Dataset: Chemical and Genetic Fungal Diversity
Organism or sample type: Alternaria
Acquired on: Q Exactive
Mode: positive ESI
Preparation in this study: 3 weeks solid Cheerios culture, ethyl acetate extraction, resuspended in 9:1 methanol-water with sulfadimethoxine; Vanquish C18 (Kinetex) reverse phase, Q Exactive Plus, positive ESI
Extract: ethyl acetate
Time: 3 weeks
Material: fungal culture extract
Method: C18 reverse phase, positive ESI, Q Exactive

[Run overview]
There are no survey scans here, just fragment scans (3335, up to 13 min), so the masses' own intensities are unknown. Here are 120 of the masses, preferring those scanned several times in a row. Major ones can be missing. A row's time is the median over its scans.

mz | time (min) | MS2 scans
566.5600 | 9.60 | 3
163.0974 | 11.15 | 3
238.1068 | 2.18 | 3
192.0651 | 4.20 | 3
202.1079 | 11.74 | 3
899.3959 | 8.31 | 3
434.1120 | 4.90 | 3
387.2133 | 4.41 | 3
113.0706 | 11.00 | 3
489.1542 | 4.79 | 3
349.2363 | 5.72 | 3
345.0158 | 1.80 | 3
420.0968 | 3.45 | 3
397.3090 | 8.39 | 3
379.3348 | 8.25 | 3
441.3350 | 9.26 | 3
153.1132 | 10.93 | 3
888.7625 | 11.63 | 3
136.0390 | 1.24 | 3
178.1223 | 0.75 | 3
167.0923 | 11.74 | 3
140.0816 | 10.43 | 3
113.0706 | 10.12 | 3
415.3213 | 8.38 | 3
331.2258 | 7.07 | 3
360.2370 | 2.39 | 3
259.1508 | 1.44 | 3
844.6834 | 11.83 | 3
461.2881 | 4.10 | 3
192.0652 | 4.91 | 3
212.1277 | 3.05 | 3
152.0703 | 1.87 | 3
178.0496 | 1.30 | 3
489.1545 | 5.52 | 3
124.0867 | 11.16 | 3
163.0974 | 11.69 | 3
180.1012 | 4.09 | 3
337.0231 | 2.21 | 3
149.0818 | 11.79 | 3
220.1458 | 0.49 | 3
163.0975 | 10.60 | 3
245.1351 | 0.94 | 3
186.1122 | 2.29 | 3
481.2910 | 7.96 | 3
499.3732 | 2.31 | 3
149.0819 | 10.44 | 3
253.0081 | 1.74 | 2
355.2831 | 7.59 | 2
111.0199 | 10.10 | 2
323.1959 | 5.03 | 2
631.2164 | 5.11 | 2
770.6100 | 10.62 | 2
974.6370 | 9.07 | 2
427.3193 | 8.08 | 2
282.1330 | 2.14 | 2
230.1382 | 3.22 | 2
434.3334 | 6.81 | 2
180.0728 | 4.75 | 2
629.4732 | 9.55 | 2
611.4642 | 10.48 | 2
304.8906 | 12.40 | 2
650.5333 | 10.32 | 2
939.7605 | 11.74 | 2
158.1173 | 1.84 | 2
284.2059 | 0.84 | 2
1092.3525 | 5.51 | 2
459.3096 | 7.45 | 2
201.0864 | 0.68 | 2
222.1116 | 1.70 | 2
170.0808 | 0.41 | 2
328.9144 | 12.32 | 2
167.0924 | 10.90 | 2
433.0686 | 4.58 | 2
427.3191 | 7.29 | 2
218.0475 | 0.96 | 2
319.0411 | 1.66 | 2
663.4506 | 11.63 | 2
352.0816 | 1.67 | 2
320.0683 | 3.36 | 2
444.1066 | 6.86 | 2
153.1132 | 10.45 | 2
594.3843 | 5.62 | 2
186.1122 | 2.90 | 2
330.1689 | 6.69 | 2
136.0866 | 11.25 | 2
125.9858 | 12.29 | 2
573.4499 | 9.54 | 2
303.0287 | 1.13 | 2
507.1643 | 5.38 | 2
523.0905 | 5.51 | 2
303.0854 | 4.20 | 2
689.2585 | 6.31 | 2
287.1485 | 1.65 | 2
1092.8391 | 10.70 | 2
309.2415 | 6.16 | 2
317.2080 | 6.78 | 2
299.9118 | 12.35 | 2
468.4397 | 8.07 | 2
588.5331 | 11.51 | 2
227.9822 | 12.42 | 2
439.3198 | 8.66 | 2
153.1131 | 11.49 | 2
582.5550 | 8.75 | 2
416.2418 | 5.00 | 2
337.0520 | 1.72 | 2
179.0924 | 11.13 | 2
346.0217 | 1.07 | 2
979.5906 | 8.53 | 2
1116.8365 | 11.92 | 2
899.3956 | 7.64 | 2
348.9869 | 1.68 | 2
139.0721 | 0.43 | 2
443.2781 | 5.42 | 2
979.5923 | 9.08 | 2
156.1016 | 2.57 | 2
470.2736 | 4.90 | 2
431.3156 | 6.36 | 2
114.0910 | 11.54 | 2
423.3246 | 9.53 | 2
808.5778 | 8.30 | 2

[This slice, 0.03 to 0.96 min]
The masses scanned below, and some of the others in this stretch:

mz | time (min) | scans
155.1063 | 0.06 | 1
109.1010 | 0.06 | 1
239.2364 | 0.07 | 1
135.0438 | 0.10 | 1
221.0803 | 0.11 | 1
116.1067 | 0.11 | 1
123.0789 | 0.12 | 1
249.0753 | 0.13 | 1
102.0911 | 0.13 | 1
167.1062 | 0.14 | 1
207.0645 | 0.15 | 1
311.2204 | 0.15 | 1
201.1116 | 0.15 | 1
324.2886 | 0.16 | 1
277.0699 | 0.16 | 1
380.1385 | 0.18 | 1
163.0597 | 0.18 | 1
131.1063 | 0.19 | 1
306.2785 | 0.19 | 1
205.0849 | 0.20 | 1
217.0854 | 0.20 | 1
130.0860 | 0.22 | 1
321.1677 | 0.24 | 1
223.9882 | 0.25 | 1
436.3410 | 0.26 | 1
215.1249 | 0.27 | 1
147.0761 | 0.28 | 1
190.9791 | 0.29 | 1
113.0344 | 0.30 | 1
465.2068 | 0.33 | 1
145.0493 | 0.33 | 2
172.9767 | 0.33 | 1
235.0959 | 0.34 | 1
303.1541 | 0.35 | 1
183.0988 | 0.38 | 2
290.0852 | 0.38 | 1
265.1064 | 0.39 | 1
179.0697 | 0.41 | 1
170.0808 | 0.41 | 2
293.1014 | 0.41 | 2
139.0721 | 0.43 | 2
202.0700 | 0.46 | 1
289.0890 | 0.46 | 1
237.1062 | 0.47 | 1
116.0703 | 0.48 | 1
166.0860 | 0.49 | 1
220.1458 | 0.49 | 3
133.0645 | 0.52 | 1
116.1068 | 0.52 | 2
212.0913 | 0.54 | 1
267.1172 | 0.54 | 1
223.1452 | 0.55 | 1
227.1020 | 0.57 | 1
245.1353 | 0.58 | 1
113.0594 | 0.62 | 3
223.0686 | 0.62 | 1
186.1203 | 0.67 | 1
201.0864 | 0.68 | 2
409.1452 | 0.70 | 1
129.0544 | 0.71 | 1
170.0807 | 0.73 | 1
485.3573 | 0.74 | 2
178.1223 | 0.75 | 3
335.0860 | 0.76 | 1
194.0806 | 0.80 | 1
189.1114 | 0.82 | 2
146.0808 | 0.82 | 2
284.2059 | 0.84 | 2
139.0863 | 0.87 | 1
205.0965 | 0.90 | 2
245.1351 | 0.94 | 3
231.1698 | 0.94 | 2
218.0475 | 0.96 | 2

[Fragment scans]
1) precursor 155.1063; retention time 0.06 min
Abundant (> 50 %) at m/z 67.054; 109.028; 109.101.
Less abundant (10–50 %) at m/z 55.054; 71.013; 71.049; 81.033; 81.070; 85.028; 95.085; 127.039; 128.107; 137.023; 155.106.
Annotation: Fragment formulas: 109.101 C8H13+, 81.033 C5H5O+, 67.054 C5H7+. C9H15O2+; most likely C9H14O2 as [M+H]+. No structure assigned.

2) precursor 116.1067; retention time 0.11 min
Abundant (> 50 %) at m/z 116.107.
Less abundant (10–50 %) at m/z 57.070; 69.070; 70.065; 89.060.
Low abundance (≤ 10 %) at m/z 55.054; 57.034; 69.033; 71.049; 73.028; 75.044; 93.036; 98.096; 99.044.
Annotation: Assigned product ions: 71.049 C4H7O+, 70.065 C4H8N+, 69.070 C5H9+, 57.070 C4H9+, 57.034 C3H5O+, 55.054 C4H7+. Composition C6H14NO+; not identified further.

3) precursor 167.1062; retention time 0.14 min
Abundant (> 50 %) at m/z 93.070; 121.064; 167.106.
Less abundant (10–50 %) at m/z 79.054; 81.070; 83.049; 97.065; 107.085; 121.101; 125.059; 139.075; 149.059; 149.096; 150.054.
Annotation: Neutral losses: C3H6 to 125.059, CH2O2 to 121.101, C2H6O to 121.064, C2H4O2 to 107.085. Low-mass fragments fit 125.059 C7H9O2+, 121.101 C9H13+, 121.064 C8H9O+, 93.070 C7H9+, 79.054 C6H7+.

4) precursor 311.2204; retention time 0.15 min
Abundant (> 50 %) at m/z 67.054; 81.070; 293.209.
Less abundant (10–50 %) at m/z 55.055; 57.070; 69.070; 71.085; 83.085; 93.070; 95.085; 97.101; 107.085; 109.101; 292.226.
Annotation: Peaks explained: 95.085 C7H11+, 83.085 C6H11+, 81.070 C6H9+, 71.085 C5H11+, 69.070 C5H9+, 67.054 C5H7+. Composition C18H31O4+; not identified further.

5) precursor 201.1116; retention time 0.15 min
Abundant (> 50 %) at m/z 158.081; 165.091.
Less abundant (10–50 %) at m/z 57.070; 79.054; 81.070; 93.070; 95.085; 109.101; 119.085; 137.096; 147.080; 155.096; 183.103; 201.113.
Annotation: C10H17O4+; most likely C10H16O4 as [M+H]+. No structure assigned.

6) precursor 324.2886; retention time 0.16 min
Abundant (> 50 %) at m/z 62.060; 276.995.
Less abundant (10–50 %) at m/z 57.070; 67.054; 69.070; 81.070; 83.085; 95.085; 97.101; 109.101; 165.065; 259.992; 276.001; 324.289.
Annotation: Peaks explained: 109.101 C8H13+, 95.085 C7H11+, 81.070 C6H9+, 62.060 C2H8NO+. [M+H]+ of NAE 18:2, C20H37NO2 (rule-based lipid annotation).

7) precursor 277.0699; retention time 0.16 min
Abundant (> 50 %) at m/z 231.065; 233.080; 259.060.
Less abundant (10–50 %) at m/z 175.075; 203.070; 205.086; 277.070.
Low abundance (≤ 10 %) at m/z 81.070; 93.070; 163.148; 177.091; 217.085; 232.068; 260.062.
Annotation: Assigned product ions: 259.060 C14H11O5+, 233.080 C13H13O4+, 231.065 C13H11O4+. C14H13O6+; most likely C14H12O6 as [M+H]+. No structure assigned.

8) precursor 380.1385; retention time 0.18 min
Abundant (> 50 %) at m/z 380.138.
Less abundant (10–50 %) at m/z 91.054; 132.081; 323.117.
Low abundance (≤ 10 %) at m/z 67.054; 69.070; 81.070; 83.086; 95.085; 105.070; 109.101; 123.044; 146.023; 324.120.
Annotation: Assigned product ions: 323.117 C22H15N2O+, 132.081 C9H10N+, 91.054 C7H7+. [M+H]+ of C24H17N3O2, probably Benzomalvin B, CN1C(=O)c2ccccc2-n2c(nc3ccccc3c2=O)C1=Cc1ccccc1.
Ranked candidates for C24H17N3O2 [M+H]+:
  81% Benzomalvin B, CN1C(=O)c2ccccc2-n2c(nc3ccccc3c2=O)C1=Cc1ccccc1
  19% something else

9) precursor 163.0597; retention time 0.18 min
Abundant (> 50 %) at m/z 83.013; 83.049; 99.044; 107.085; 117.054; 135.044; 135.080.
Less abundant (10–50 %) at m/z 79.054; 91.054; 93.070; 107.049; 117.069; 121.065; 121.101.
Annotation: Neutral losses: CH2O2 to 117.054, CH2O2 + H2O to 99.044. Low-mass fragments fit 117.054 C5H9O3+, 99.044 C5H7O2+, 93.070 C7H9+, 83.049 C5H7O+.

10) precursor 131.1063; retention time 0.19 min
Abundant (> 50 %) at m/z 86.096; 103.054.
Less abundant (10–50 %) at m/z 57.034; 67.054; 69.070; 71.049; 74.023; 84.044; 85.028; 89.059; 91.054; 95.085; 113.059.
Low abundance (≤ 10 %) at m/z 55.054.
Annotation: Neutral losses: 2 H2O to 95.085, C3H6 to 89.059. Low-mass fragments fit 89.059 C4H9O2+, 86.096 C5H12N+, 71.049 C4H7O+, 69.070 C5H9+, 57.034 C3H5O+. Possible markers: 89.059 (polyethylene glycol unit), 86.096 (leucine or isoleucine immonium).

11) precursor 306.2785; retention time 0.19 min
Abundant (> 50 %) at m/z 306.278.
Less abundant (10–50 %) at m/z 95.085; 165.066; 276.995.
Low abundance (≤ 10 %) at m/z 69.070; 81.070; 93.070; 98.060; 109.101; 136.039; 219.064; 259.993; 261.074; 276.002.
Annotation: Comes out with scan 6, and the two masses fit one molecule, C20H37NO2, as [M+H]+ there and [M+H-H2O]+ here. The ion is then C20H36NO+.

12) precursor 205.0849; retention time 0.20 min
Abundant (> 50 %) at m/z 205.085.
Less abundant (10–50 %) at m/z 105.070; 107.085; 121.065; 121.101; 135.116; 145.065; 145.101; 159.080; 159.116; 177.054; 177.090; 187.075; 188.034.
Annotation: Peaks explained: 177.090 C11H13O2+, 177.054 C10H9O3+, 159.080 C11H11O+, 145.065 C10H9O+, 121.101 C9H13+, 105.070 C8H9+. Composition C12H13O3+; not identified further.

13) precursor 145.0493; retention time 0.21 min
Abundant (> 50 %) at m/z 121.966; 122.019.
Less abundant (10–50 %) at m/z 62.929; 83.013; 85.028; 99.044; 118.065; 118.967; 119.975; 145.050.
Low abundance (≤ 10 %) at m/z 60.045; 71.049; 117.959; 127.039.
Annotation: Composition C6H9O4+; not identified further. A better scan would help confirm this. Much of the strong signal is not assigned to this ion.

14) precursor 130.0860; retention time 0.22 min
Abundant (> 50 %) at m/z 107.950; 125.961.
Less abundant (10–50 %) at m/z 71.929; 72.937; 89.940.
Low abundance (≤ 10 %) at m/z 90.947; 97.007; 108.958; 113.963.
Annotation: Composition C6H12NO2+; not identified further. A better scan would help confirm this. Much of the strong signal is not assigned to this ion.

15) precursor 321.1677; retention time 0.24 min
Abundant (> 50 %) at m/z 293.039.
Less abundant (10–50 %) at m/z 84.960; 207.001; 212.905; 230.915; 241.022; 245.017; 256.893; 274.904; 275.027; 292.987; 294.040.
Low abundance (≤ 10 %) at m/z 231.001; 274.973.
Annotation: Tentative composition C18H25O5+. A better scan would help confirm this. Much of the strong signal is not assigned to this ion.

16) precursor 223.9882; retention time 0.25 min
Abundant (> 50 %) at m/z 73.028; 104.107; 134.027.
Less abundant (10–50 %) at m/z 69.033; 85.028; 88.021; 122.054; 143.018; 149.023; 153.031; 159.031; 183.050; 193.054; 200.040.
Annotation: Reads as inorganic or metal-containing ion. A better scan would help confirm this.

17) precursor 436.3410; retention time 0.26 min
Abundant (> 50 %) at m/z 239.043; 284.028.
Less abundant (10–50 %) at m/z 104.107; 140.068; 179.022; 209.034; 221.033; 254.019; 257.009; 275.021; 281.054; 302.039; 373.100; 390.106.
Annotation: Composition C26H46NO4+; not identified further. A better scan would help confirm this. Much of the strong signal is not assigned to this ion.

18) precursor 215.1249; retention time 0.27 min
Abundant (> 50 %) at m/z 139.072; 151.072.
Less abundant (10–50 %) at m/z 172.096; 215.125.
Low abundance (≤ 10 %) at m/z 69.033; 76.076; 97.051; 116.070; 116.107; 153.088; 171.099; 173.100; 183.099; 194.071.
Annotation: Fragment formulas: 183.099 C6H11N6O+, 76.076 C3H10NO+. [M+H]+ of C7H14N6O2; best candidate, uncertain: 2-N,4-N-bis(methoxymethyl)-1,3,5-triazine-2,4,6-triamine, COCNc1nc(N)nc(NCOC)n1. Class: Triazines.
Ranked candidates for C7H14N6O2 [M+H]+:
  67% 2-N,4-N-bis(methoxymethyl)-1,3,5-triazine-2,4,6-triamine, COCNc1nc(N)nc(NCOC)n1
  10% 2-N,2-N-bis(methoxymethyl)-1,3,5-triazine-2,4,6-triamine, COCN(COC)c1nc(N)nc(N)n1
  23% something else

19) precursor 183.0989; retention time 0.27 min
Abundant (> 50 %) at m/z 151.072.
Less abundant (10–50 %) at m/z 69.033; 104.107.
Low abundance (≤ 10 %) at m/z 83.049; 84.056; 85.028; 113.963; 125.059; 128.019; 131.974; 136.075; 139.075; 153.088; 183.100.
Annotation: Composition C6H11N6O+; not identified further. May be an in-source fragment.

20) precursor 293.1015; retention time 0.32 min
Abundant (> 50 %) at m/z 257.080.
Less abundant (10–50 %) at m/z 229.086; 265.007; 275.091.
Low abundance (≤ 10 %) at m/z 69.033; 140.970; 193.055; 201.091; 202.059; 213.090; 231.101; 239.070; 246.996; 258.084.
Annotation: The precursor loses H2O (water) to 275.091, H4O2 (two waters) to 257.080. [M+H]+ of C15H16O6. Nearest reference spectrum Altenuene, COc1cc(O)c2c(c1)C1=CC(O)C(O)CC1(C)OC2=O; the fit is partial, so an isomer is as likely. (Benzopyrans)

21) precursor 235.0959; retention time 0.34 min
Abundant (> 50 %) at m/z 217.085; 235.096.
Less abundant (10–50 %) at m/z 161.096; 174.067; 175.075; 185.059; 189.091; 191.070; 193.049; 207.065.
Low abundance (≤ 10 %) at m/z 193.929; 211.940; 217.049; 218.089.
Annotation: Assigned ions: 217.085 C13H13O3+, 191.070 C11H11O3+, 189.091 C12H13O2+, 185.059 C12H9O2+, 175.075 C11H11O2+, 161.096 C11H13O+. C13H15O4+; most likely C13H14O4 as [M+H]+. No structure assigned.

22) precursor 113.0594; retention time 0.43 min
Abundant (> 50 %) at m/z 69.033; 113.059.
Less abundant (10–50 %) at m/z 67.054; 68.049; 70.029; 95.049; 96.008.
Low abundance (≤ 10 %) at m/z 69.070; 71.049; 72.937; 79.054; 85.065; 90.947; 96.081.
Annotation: Assigned product ions: 95.049 C6H7O+, 71.049 C4H7O+, 69.033 C4H5O+, 67.054 C5H7+. Composition C6H9O2+; not identified further.
Ranked candidates for C6H10O3 [M+H-H2O]+:
  14% (Hydroxyethyl)methacrylate, C=C(C)C(=O)OCCO
  86% something else

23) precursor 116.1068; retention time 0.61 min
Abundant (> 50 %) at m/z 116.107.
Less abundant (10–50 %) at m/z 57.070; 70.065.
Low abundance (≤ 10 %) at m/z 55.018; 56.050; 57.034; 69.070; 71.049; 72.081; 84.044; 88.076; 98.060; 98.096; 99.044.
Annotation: Fragment formulas: 98.096 C6H12N+, 70.065 C4H8N+, 57.070 C4H9+. Composition C6H14NO+; not identified further.

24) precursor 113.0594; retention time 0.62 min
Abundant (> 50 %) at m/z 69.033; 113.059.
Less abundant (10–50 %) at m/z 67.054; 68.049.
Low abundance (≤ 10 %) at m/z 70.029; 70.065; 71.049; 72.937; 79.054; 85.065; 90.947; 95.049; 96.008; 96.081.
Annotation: Fragments: 95.049 C6H7O+, 85.065 C5H9O+, 71.049 C4H7O+, 69.033 C4H5O+, 67.054 C5H7+. Composition C6H9O2+; not identified further.
Ranked candidates for C6H10O3 [M+H-H2O]+:
  14% (Hydroxyethyl)methacrylate, C=C(C)C(=O)OCCO
  86% something else

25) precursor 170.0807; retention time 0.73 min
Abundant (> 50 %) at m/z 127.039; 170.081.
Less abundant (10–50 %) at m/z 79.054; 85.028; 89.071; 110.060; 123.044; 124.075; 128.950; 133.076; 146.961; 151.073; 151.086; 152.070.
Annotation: Fragment formulas: 152.070 C8H10NO2+, 127.039 C6H7O3+, 123.044 C7H7O2+, 110.060 C6H8NO+, 85.028 C4H5O2+, 79.054 C6H7+. Composition C8H12NO3+; not identified further.

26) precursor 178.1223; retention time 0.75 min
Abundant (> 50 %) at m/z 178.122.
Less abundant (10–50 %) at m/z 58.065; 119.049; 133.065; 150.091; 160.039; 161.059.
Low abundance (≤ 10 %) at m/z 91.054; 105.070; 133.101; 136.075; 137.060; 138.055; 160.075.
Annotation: Composition C11H16NO+; not identified further.
Ranked candidates for C11H16NO [M]+:
  25% (2-formylphenyl)methyl-trimethylazanium, C[N+](C)(C)Cc1ccccc1C=O
  4% trimethyl(phenacyl)azanium, C[N+](C)(C)CC(=O)c1ccccc1
  3% (3-formylphenyl)methyl-trimethylazanium, C[N+](C)(C)Cc1cccc(C=O)c1
  68% something else

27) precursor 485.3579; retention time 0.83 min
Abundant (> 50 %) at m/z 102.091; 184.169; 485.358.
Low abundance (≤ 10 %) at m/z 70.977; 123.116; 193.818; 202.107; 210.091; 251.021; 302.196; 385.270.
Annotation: Assigned product ions: 385.270 C20H37N2O5+, 302.196 C15H28NO5+, 202.107 C9H16NO4+, 184.169 C11H22NO+, 123.116 C9H15+, 102.091 C5H12NO+. C26H49N2O6+; most likely C26H48N2O6 as [M+H]+. No structure assigned. Class: Piperidines.
Ranked candidates for C26H48N2O6 [M+H]+:
  49% CC1(C)CC(OC(=O)CCC(=O)OC2CC(C)(C)N(CCO)C(C)(C)C2)CC(C)(C)N1CCO
  5% CCON1C(C)(C)CC(OC(=O)CCC(=O)OC2CC(C)(C)N(OCC)C(C)(C)C2)CC1(C)C
  46% something else

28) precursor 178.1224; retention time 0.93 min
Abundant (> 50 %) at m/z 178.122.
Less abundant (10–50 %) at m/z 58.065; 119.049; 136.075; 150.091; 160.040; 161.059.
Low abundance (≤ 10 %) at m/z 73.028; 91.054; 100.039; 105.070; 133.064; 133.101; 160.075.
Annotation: Assigned ions: 150.091 C9H12NO+, 136.075 C8H10NO+, 133.064 C9H9O+, 119.049 C8H7O+, 91.054 C7H7+, 58.065 C3H8N+. Composition C11H16NO+; not identified further.
Ranked candidates for C11H16NO [M]+:
  25% (2-formylphenyl)methyl-trimethylazanium, C[N+](C)(C)Cc1ccccc1C=O
  4% trimethyl(phenacyl)azanium, C[N+](C)(C)CC(=O)c1ccccc1
  3% (3-formylphenyl)methyl-trimethylazanium, C[N+](C)(C)Cc1cccc(C=O)c1
  68% something else

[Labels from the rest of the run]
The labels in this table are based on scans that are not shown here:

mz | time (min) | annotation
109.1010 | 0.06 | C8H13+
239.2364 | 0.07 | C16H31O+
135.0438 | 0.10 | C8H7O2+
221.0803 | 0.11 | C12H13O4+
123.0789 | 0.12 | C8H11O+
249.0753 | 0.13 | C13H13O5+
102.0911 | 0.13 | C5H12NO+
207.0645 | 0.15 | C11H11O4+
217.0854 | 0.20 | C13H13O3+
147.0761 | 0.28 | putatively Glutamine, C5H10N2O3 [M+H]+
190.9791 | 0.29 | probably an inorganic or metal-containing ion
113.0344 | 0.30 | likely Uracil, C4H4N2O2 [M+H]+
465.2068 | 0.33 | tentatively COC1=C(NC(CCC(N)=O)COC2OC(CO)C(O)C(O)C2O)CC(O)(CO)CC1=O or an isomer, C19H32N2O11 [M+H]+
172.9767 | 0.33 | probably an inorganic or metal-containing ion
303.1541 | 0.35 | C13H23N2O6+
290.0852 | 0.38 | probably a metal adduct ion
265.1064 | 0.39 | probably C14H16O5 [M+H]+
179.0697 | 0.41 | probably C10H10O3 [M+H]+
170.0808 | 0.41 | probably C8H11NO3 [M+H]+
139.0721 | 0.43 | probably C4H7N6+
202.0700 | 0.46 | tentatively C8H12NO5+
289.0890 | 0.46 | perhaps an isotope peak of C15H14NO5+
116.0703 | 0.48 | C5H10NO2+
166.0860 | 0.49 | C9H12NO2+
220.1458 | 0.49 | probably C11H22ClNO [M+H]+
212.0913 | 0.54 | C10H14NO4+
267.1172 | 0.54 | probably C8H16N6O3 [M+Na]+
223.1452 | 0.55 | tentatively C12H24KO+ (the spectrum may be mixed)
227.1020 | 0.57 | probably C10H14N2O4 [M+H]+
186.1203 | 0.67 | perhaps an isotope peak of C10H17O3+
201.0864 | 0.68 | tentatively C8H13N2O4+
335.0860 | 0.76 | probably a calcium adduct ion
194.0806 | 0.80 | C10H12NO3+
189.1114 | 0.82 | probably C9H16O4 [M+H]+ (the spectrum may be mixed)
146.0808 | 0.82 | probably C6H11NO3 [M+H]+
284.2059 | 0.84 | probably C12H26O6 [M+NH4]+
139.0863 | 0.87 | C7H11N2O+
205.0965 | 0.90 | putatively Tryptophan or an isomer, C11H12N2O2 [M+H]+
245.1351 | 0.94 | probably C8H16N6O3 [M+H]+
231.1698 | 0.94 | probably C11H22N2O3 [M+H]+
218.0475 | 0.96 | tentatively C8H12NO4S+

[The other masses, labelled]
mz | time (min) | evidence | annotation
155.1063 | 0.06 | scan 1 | probably C9H14O2 [M+H]+
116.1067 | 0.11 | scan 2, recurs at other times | C6H14NO+ (perhaps background, or a peak's tail)
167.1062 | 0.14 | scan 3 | unknown
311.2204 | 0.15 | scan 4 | C18H31O4+
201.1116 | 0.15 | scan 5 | probably C10H16O4 [M+H]+
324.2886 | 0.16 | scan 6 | NAE 18:2, C20H37NO2 [M+H]+
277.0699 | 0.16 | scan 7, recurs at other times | probably C14H12O6 [M+H]+ (perhaps background, or a peak's tail)
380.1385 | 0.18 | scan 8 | likely Benzomalvin B, C24H17N3O2 [M+H]+
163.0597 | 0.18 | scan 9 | unknown
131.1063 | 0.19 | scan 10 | unknown
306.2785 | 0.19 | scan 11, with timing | probably [M+H-H2O]+ of the molecule that gives 324.2886 (NAE 18:2)
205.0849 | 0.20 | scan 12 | C12H13O3+
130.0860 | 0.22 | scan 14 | probably C6H12NO2+ (the spectrum may be mixed)
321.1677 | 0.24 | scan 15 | tentatively C18H25O5+ (the spectrum may be mixed)
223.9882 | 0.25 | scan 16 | probably an inorganic or metal-containing ion
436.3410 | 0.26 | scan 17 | probably C26H46NO4+ (the spectrum may be mixed)
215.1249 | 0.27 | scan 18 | tentatively 2-N,4-N-bis(methoxymethyl)-1,3,5-triazine-2,4,6-triamine, C7H14N6O2 [M+H]+, usually a lab contaminant
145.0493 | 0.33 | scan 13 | probably C6H9O4+ (the spectrum may be mixed)
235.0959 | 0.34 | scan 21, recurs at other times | probably C13H14O4 [M+H]+ (perhaps background, or a peak's tail)
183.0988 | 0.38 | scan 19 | probably C6H11N6O+
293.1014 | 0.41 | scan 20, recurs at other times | tentatively Altenuene or an isomer, C15H16O6 [M+H]+ (perhaps background, or a peak's tail)
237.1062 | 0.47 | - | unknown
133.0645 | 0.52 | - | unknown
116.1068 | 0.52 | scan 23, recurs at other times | C6H14NO+ (perhaps background, or a peak's tail)
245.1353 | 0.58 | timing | probably [M+H]+ of the molecule that gives 267.1172 (C8H16N6O3)
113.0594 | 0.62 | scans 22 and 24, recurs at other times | C6H9O2+ (perhaps background, or a peak's tail)
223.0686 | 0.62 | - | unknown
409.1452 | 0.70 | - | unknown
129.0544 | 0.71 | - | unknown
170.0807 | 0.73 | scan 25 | C8H12NO3+
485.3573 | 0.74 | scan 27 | probably C26H48N2O6 [M+H]+
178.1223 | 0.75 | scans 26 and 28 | C11H16NO+

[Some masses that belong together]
- At 0.16 min, 2 masses probably come from one molecule, NAE 18:2 (C20H37NO2): 324.2886 [M+H]+ and 306.2785 [M+H-H2O]+.
- At 0.54 min, 2 masses probably come from one molecule, C8H16N6O3: 267.1172 [M+Na]+ and 245.1353 [M+H]+.